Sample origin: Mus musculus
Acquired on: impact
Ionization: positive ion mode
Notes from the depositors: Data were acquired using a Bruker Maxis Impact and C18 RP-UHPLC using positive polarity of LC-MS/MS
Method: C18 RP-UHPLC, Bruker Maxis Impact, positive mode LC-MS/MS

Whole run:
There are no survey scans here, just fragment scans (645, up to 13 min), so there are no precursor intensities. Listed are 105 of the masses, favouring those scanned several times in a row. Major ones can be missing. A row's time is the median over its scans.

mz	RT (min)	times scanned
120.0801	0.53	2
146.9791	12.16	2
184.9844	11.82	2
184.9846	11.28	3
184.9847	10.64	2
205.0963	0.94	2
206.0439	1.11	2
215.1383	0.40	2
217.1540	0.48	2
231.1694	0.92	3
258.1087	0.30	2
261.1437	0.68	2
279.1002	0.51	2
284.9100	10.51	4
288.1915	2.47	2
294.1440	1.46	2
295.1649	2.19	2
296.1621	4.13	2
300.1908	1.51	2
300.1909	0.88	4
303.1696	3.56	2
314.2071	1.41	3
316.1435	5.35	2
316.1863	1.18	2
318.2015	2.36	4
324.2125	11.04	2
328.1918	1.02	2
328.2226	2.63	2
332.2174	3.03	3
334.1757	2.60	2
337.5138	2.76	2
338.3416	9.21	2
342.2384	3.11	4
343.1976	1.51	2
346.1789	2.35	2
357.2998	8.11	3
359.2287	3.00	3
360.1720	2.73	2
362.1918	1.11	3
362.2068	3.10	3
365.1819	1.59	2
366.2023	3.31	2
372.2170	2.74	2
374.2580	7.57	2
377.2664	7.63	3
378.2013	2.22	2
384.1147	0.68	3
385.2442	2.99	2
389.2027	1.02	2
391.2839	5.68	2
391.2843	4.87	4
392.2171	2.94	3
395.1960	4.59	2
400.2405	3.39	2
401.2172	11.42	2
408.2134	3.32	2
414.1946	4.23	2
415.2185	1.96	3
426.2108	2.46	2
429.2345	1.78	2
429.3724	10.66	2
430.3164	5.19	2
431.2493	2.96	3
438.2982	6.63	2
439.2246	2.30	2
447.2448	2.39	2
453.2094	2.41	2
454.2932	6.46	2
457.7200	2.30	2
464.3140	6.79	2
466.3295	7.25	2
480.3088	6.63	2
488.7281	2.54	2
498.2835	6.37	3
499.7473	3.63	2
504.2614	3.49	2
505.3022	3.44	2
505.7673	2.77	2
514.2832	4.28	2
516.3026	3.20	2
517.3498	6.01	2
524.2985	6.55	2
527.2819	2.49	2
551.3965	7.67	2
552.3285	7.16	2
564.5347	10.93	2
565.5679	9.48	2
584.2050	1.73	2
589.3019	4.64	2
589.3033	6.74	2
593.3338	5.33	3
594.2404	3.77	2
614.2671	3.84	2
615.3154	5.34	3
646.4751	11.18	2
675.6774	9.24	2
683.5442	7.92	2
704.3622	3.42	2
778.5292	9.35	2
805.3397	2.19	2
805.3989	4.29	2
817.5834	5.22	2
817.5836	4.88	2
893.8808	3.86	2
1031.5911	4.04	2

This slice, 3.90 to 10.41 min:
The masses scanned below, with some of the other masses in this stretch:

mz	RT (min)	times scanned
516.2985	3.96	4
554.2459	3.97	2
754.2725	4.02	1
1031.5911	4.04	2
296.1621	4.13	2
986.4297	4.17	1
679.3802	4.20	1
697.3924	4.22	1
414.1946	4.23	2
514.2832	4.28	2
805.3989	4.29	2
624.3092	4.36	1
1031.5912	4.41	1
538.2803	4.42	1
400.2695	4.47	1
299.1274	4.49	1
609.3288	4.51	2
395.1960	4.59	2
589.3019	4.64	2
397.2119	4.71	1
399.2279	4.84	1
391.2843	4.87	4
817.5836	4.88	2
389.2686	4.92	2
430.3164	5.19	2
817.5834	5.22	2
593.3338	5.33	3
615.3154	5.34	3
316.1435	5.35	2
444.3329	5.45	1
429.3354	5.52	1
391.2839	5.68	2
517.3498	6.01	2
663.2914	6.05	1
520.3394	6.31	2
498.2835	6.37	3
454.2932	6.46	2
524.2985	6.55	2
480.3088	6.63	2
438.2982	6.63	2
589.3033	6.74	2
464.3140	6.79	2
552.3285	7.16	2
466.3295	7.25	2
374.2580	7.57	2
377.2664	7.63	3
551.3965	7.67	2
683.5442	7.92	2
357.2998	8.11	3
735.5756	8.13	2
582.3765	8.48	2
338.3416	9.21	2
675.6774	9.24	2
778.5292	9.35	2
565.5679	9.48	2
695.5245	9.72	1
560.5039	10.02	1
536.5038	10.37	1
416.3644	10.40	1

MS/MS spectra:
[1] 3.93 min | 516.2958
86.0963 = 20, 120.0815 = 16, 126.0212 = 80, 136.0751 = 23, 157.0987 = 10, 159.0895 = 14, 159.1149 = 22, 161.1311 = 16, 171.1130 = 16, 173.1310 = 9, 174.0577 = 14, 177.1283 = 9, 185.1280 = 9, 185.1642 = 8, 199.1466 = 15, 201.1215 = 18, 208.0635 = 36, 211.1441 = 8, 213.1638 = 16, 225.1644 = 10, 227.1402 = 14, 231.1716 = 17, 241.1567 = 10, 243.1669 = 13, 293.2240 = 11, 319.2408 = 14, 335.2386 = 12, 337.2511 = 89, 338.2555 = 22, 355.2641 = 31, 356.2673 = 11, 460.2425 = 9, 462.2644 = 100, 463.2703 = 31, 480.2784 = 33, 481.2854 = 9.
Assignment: Best ion formula, uncertain: C26H46NO7S+. Class: Steroids and steroid derivatives.
Structure candidates for C26H45NO7S [M+H]+, most likely first: taurohyocholic acid, CC(CCC(=O)NCCS(=O)(=O)O)C1CCC2C3C(O)C(O)C4CC(O)CCC4(C)C3CCC12C, p=0.22; something else, p=0.78
Assigned peaks: 86.0963: C5H12N+; 126.0212: C2H8NO3S+; 136.0751: C8H10NO+; 161.1311: C12H17+; 173.1310: C13H17+; 174.0577: C7H12NO2S+; 199.1466: C15H19+; 208.0635: C7H14NO4S+; 213.1638: C16H21+; 241.1567: C17H21O+; 319.2408: C24H31+; 335.2386: C21H35OS+; 337.2511: C24H33O+; 355.2641: C21H39O2S+; 462.2644: C26H40NO4S+

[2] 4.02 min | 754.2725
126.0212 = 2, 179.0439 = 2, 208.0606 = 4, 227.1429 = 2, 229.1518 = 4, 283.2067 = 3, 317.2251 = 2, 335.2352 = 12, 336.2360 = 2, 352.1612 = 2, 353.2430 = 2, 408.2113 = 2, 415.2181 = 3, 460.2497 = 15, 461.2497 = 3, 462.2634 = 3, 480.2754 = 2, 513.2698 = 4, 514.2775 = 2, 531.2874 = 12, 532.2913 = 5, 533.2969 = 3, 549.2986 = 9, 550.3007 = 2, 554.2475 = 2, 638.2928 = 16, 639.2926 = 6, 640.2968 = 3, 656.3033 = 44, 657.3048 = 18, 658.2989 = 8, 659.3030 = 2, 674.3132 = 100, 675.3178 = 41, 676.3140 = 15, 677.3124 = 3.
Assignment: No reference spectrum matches. Formula candidates: C38H49N3O7PS2+, score 0.09. Precursor loses SO3 to 674.3132.

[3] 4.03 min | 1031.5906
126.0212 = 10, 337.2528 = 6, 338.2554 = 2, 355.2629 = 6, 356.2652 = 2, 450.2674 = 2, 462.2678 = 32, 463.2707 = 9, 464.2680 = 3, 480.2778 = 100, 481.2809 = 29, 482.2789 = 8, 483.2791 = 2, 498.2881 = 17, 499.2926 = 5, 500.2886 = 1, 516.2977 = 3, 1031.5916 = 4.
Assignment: Ion formula C52H91N2O14S2+; adduct and structure open. Class: Steroids and steroid derivatives.
Assigned peaks: 126.0212: C2H8NO3S+; 1031.5916: C52H91N2O14S2+ (precursor)

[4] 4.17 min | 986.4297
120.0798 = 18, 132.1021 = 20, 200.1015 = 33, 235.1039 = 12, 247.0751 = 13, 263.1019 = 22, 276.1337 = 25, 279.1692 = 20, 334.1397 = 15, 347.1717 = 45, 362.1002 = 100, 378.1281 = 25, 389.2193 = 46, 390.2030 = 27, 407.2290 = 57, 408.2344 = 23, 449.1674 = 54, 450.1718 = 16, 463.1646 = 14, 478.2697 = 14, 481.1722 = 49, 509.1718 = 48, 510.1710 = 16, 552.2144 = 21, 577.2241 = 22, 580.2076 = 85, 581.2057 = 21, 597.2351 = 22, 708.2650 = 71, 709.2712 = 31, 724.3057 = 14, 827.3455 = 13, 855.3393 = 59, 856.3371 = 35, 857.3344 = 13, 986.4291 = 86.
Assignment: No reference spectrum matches. Formula: undetermined. By mass alone: 132.1021 C6H14NO2+.

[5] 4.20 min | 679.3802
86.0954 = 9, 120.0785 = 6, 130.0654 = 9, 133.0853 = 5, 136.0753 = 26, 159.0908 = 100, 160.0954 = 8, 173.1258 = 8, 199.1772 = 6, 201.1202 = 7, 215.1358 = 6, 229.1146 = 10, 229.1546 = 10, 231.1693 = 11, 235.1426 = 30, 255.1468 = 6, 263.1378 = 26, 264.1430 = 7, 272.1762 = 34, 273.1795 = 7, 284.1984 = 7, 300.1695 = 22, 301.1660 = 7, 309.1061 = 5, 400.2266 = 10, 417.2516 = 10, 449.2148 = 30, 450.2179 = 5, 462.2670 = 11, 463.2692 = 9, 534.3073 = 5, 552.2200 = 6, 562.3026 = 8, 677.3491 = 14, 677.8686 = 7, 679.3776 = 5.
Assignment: Ion C36H51N6O7+, likely [M+H]+ of C36H50N6O7; structure open.
Structure candidates for C36H50N6O7 [M+H]+, most likely first: CC(C)CC(NC(=O)C(Cc1c[nH]c2ccccc12)NC(=O)C(NC(=O)C(N)Cc1ccc(O)cc1)C(C)C)C(=O)NC(C(=O)O)C(C)C (in silico), p=0.06; CCC(C)C(NC(=O)C(Cc1c[nH]c2ccccc12)NC(=O)C(NC(=O)C(N)Cc1ccc(O)cc1)C(C)C)C(=O)NC(C(=O)O)C(C)C (in silico), p=0.04; something else, p=0.90
Assigned peaks: 86.0954: C5H12N+; 130.0654: C9H8N+; 136.0753: C8H10NO+; 159.0908: C10H11N2+; 229.1546: C11H21N2O3+; 231.1693: C11H23N2O3+; 235.1426: C13H19N2O2+; 263.1378: C14H19N2O3+; 272.1762: C18H24O2+•; 300.1695: C17H22N3O2+; 309.1061: C14H17N2O6+; 400.2266: C27H30NO2+; 417.2516: C27H33N2O2+; 449.2148: C25H29N4O4+; 462.2670: C23H36N5O5+; 679.3776: C36H51N6O7+ (precursor)

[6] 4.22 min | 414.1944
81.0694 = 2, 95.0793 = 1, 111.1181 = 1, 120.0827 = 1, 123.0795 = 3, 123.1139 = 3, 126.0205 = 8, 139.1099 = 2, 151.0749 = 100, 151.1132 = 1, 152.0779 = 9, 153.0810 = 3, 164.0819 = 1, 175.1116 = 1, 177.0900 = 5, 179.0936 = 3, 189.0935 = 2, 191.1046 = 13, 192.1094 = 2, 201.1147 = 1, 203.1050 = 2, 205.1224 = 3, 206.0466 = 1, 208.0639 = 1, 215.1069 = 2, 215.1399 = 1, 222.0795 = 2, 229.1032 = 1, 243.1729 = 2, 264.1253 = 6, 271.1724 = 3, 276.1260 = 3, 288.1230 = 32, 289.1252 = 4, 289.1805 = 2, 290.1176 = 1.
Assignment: Ion formula C20H32NO6S+; adduct and structure open. Class: Benzopyrans.
Assigned peaks: 126.0205: C2H8NO3S+; 151.0749: C9H11O2+; 177.0900: C11H13O2+; 264.1253: C11H22NO4S+

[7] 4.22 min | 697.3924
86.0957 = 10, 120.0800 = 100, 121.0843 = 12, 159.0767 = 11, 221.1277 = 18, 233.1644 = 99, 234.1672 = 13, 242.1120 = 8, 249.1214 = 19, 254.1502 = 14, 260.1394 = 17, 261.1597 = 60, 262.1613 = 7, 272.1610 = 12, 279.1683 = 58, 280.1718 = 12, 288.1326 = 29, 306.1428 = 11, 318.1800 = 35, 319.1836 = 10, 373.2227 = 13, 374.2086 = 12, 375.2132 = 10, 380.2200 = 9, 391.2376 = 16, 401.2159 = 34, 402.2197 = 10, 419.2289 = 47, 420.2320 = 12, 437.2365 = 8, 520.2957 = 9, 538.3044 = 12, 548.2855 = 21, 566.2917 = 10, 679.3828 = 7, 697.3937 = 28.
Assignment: Ion C36H53N6O8+, likely [M+H]+ of C36H52N6O8; structure open. Class: Carboxylic acids and derivatives.
Assigned peaks: 86.0957: C5H12N+; 221.1277: C12H17N2O2+; 233.1644: C14H21N2O+; 242.1120: C10H16N3O4+; 249.1214: C13H17N2O3+; 261.1597: C15H21N2O2+; 279.1683: C15H23N2O3+; 288.1326: C15H18N3O3+; 306.1428: C15H20N3O4+; 318.1800: C17H24N3O3+; 373.2227: C20H29N4O3+; 374.2086: C25H28NO2+; 380.2200: C24H30NO3+; 391.2376: C25H31N2O2+; 437.2365: C21H33N4O6+; 520.2957: C34H38N3O2+; 538.3044: C34H40N3O3+; 566.2917: C30H40N5O6+; 697.3937: C36H53N6O8+ (precursor)

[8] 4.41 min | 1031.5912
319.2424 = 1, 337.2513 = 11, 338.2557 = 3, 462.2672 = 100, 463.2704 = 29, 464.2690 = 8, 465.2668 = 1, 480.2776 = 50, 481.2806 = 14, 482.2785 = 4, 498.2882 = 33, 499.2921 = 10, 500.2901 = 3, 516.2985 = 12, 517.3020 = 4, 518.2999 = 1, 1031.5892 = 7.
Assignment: Ion formula C52H91N2O14S2+; adduct and structure open. Class: Steroids and steroid derivatives.

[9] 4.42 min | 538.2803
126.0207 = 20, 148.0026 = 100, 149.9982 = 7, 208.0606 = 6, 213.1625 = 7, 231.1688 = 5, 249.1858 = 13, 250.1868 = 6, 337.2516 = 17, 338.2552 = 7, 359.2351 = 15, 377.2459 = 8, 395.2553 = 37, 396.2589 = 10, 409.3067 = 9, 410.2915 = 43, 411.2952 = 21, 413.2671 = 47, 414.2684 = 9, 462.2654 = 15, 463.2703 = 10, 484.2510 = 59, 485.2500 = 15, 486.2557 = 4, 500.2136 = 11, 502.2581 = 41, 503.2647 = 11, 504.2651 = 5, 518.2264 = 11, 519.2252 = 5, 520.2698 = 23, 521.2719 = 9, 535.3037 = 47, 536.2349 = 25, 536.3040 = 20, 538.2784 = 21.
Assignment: [M+Na]+ of C26H45NO7S: Taurocholic acid, CC(CCC(=O)NCCS(=O)(=O)O)C1CCC2C3C(O)CC4CC(O)CCC4(C)C3CC(O)C12C, or an isomer much like it. Class: Steroids and steroid derivatives.
Structure candidates for C26H45NO7S [M+Na]+, most likely first: Taurocholic acid, CC(CCC(=O)NCCS(=O)(=O)O)C1CCC2C3C(O)CC4CC(O)CCC4(C)C3CC(O)C12C, p=0.20; CC(CCC(=O)NCCS(=O)(=O)O)C1CCC2C3(O)CCC4CC(O)CCC4(C)C3CC(O)C12C, p=0.11; CC(CCC(=O)NCCS(=O)(=O)O)C1CCC2C3CC(O)C4CC(O)CCC4(C)C3CC(O)C12C, p=0.10; CC(CCC(=O)NCCS(=O)(=O)O)C1CCC2C3C(O)CC4CC(O)CCC4(C)C3C(O)CC12C, p=0.07; something else, p=0.52
Assigned peaks: 126.0207: C2H8NO3S+; 149.9982: C5H5NNaOS+; 208.0606: C10H10NO4+; 213.1625: C16H21+; 249.1858: C13H29O2S+; 359.2351: C21H36NaOS+; 377.2459: C21H38NaO2S+; 413.2671: C21H42NaO4S+; 485.2500: C23H42NaO7S+; 520.2698: C26H43NNaO6S+; 538.2784: C26H45NNaO7S+ (precursor)

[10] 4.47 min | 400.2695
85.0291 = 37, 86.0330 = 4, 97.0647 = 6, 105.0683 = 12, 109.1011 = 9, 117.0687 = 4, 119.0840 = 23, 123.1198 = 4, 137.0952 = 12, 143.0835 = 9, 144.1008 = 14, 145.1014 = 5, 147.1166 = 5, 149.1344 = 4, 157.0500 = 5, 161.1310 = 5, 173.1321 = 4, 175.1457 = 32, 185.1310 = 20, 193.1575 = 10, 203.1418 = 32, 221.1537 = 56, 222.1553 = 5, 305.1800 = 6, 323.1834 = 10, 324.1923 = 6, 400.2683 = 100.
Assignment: CAR 14:2;O2, C21H37NO6, [M+H]+; acylcarnitine by its class-specific fragments.
Assigned peaks: 97.0647: C6H9O+; 109.1011: C8H13+; 117.0687: C9H9+; 137.0952: C9H13O+; 144.1008: C7H14NO2+; 147.1166: C11H15+; 161.1310: C12H17+; 173.1321: C13H17+; 185.1310: C14H17+; 193.1575: C13H21O+; 203.1418: C14H19O+; 221.1537: C14H21O2+; 323.1834: C18H27O5+; 324.1923: C18H28O5+•; 400.2683: C21H38NO6+ (precursor)

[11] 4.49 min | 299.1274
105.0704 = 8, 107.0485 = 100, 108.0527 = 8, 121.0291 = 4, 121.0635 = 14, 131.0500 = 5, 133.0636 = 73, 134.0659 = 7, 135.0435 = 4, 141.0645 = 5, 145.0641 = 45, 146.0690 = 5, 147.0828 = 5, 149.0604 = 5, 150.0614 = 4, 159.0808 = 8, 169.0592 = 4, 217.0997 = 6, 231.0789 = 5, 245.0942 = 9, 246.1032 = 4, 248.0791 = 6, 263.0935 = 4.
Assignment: Formula C18H18O4, ion [M+H]+. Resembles Enterolactone (O=C1OCC(Cc2cccc(O)c2)C1Cc1cccc(O)c1) but not peak for peak; possibly an isomer. Belongs to Lignans, neolignans and related compounds / Furanoid lignans.
Assigned peaks: 107.0485: C7H7O+; 121.0635: C8H9O+; 133.0636: C9H9O+; 145.0641: C10H9O+; 217.0997: C17H13+; 245.0942: C18H13O+

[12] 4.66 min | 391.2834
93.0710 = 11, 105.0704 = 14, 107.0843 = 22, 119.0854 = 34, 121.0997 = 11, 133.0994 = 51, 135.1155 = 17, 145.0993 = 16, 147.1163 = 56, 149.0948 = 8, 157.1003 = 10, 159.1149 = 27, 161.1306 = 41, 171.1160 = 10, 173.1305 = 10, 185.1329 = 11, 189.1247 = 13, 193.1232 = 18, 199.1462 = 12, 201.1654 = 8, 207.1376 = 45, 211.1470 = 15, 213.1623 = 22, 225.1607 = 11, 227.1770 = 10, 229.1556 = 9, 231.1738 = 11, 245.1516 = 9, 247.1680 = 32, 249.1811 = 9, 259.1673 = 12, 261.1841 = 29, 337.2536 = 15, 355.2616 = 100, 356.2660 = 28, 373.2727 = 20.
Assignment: cholic acid, C24H40O5, [M+H-H2O]+, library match (level 2). SMILES C1(C(C)CCC(=O)O)CCC2C3C(O)CC4CC(O)CCC4(C)C3CC(O)C12C. (Lipids and lipid-like molecules > Steroids and steroid derivatives).
Assigned peaks: 107.0843: C8H11+; 119.0854: C9H11+; 121.0997: C9H13+; 135.1155: C10H15+; 147.1163: C11H15+; 157.1003: C12H13+; 171.1160: C13H15+; 199.1462: C15H19+; 207.1376: C13H19O2+; 211.1470: C16H19+; 213.1623: C16H21+; 231.1738: C16H23O+; 245.1516: C16H21O2+; 247.1680: C16H23O2+; 259.1673: C17H23O2+; 261.1841: C17H25O2+; 355.2616: C24H35O2+; 373.2727: C24H37O3+

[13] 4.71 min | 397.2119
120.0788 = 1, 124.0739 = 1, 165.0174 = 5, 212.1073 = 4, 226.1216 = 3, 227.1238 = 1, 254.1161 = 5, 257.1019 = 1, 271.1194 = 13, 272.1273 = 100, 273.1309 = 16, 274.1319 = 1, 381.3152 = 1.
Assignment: Ion formula C23H29N2O4+; adduct and structure open.
Assigned peaks: 165.0174: C8H5O4+; 254.1161: C16H16NO2+; 271.1194: C16H17NO3+•; 272.1273: C16H18NO3+

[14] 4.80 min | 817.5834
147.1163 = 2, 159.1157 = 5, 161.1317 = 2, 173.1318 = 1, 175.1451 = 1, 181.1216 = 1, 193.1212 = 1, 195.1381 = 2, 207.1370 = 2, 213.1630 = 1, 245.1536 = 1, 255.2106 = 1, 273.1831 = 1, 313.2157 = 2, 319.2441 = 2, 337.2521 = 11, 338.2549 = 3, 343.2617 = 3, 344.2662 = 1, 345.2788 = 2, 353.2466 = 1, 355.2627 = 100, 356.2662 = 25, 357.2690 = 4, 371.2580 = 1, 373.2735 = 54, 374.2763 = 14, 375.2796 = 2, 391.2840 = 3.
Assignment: Comes out with scan 12, and the two masses fit one molecule, C24H40O5, as [M+H-H2O]+ there and [2M+H]+ here. That would make the ion C48H81O10+.
Assigned peaks: 159.1157: C12H15+; 337.2521: C24H33O+; 355.2627: C24H35O2+; 373.2735: C24H37O3+

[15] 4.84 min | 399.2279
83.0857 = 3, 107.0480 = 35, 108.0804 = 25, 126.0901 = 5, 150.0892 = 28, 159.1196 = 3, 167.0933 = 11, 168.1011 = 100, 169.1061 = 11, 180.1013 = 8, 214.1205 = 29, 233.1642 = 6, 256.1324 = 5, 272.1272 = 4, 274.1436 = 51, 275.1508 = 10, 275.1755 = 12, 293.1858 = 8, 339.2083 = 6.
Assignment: Ion C23H31N2O4+, likely [M+H]+ of C23H30N2O4; structure open.
Assigned peaks: 107.0480: C7H7O+; 108.0804: C7H10N+; 126.0901: C7H12NO+; 167.0933: C9H13NO2+•; 168.1011: C9H14NO2+; 180.1013: C10H14NO2+; 214.1205: C14H16NO+; 233.1642: C14H21N2O+; 256.1324: C16H18NO2+; 274.1436: C16H20NO3+; 275.1755: C16H23N2O2+; 293.1858: C16H25N2O3+

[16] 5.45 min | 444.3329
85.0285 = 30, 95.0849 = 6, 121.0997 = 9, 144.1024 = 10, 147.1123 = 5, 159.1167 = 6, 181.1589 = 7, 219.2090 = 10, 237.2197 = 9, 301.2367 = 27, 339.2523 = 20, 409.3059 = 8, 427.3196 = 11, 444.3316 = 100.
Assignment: Level 3: CAR 17:1;O2 | C24H45NO6 | [M+H]+.
Assigned peaks: 85.0285: C4H5O2+; 95.0849: C7H11+; 121.0997: C9H13+; 159.1167: C12H15+; 219.2090: C16H27+; 237.2197: C16H29O+; 301.2367: C17H33O4+; 339.2523: C20H35O4+; 444.3316: C24H46NO6+ (precursor)

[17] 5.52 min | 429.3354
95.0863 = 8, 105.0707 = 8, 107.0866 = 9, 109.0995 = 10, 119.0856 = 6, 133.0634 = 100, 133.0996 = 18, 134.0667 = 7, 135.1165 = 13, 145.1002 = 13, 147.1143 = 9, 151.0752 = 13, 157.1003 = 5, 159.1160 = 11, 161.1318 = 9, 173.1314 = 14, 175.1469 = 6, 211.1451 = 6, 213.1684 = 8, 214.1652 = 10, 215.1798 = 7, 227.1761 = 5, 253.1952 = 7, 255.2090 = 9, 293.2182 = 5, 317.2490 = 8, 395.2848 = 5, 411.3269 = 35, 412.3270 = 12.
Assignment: Ion formula C28H45O3+; adduct and structure open.
Assigned peaks: 119.0856: C9H11+; 133.0634: C9H9O+; 133.0996: C10H13+; 135.1165: C10H15+; 145.1002: C11H13+; 151.0752: C9H11O2+; 157.1003: C12H13+; 159.1160: C12H15+; 161.1318: C12H17+; 173.1314: C13H17+; 175.1469: C13H19+; 253.1952: C19H25+; 255.2090: C19H27+

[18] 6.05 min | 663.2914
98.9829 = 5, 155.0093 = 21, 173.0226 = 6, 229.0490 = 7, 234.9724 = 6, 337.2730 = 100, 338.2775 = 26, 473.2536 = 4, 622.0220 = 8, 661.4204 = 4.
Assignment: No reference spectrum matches. Formula candidates: C39H44NaO8+, score 0.14.

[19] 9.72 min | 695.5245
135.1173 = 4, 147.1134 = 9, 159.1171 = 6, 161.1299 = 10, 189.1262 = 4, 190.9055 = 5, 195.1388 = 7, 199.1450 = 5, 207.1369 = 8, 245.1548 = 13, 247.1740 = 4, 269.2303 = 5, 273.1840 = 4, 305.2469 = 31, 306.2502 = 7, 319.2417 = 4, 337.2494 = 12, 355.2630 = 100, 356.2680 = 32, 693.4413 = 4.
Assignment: Ion C44H71O6+, likely [M+H]+ of C44H70O6; structure open. Class: Steroids and steroid derivatives.
Structure candidates for C44H70O6 [M+H]+, most likely first: CCC=CCC=CCC=CCC=CCCCCCCC(=O)OC1CCC2(C)C(C1)CC(O)C1C2CC(O)C2(C)C(C(C)CCC(=O)O)CCC12 (in silico), p=0.20; something else, p=0.80
Assigned peaks: 159.1171: C12H15+; 189.1262: C13H17O+; 207.1369: C13H19O2+; 273.1840: C18H25O2+; 305.2469: C20H33O2+; 337.2494: C24H33O+; 355.2630: C24H35O2+

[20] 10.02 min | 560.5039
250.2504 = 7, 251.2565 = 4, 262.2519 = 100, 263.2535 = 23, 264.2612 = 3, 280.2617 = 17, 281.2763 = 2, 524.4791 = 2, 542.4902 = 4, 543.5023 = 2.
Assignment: A weak lead: Cer 36:4;O2, C36H65NO3, [M+H]+.
Assigned peaks: 250.2504: C17H32N+; 262.2519: C18H32N+; 280.2617: C18H34NO+

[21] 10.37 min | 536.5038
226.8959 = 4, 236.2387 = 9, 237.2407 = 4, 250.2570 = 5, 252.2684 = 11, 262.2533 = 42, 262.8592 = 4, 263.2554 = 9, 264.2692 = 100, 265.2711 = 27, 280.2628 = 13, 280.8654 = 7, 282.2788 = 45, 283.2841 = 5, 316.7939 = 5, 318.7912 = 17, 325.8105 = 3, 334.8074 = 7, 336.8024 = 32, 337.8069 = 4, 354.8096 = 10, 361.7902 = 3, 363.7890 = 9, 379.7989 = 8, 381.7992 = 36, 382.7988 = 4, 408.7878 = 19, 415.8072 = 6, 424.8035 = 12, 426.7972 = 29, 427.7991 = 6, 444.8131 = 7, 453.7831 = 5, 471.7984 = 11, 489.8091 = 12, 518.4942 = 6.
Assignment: Fragments are those of a ceramide. Mass fits Cer 34:2;O2, C34H65NO3, as [M+H]+.
Assigned peaks: 252.2684: C17H34N+; 280.2628: C18H34NO+; 282.2788: C18H36NO+

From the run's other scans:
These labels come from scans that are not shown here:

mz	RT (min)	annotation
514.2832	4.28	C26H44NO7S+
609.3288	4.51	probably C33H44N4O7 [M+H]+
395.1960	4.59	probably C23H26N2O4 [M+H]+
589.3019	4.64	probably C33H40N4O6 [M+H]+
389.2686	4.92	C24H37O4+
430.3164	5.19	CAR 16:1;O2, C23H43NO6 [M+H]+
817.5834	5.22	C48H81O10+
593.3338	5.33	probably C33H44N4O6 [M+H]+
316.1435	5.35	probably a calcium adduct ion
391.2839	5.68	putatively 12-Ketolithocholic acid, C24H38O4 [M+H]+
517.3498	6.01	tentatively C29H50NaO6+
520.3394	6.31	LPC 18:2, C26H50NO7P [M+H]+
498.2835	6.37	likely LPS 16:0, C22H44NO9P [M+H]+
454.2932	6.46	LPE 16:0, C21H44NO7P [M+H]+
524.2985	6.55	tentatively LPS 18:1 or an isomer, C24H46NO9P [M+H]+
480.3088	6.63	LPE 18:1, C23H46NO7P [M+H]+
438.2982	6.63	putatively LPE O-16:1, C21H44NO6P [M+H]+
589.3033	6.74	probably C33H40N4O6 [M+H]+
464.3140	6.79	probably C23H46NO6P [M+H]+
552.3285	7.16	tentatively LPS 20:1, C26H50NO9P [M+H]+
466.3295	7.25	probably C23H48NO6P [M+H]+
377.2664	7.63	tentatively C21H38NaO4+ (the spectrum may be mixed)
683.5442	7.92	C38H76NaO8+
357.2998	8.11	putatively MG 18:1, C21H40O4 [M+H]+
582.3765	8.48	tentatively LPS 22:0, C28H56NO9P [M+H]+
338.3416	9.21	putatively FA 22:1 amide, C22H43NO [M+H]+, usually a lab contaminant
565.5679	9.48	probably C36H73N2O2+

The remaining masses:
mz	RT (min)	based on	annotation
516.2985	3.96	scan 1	tentatively C26H46NO7S+
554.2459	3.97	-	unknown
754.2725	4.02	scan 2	unknown
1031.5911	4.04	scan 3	C52H91N2O14S2+
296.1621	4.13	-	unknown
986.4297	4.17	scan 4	unknown
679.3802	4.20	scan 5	probably C36H50N6O7 [M+H]+
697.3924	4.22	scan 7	probably C36H52N6O8 [M+H]+
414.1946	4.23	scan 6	C20H32NO6S+
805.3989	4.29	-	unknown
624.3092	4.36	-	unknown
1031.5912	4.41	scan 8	C52H91N2O14S2+
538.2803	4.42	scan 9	Taurocholic acid or an isomer, C26H45NO7S [M+Na]+
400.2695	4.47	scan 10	CAR 14:2;O2, C21H37NO6 [M+H]+
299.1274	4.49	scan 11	tentatively Enterolactone or an isomer, C18H18O4 [M+H]+
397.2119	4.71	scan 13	C23H29N2O4+
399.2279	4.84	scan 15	probably C23H30N2O4 [M+H]+
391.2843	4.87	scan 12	putatively cholic acid, C24H40O5 [M+H-H2O]+
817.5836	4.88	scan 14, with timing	probably [2M+H]+ of the molecule that gives 391.2843 (putatively cholic acid)
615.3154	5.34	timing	probably [M+Na]+ of the molecule that gives 593.3338 (C33H44N4O6)
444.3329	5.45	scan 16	CAR 17:1;O2, C24H45NO6 [M+H]+
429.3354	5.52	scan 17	C28H45O3+
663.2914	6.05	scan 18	unknown
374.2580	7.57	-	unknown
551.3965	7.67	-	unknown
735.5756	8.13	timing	probably [2M+Na]+ of the molecule that gives 357.2998 (putatively MG 18:1)
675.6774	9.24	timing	probably [2M+H]+ of the molecule that gives 338.3416 (putatively FA 22:1 amide), usually a lab contaminant
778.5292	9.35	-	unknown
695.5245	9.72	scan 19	probably C44H70O6 [M+H]+
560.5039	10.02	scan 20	tentatively Cer 36:4;O2, C36H65NO3 [M+H]+
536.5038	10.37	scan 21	Cer 34:2;O2, C34H65NO3 [M+H]+
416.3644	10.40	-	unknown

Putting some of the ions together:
- At 4.87 min, 2 masses probably come from one molecule, putatively cholic acid (C24H40O5): 391.2843 [M+H-H2O]+ and 817.5836 [2M+H]+.
- At 5.33 min, 2 masses probably come from one molecule, C33H44N4O6: 593.3338 [M+H]+ and 615.3154 [M+Na]+.
- At 8.11 min, 2 masses probably come from one molecule, putatively MG 18:1 (C21H40O4): 357.2998 [M+H]+ and 735.5756 [2M+Na]+.
- At 9.21 min, 2 masses probably come from one molecule, putatively FA 22:1 amide (C22H43NO), usually a lab contaminant: 338.3416 [M+H]+ and 675.6774 [2M+H]+.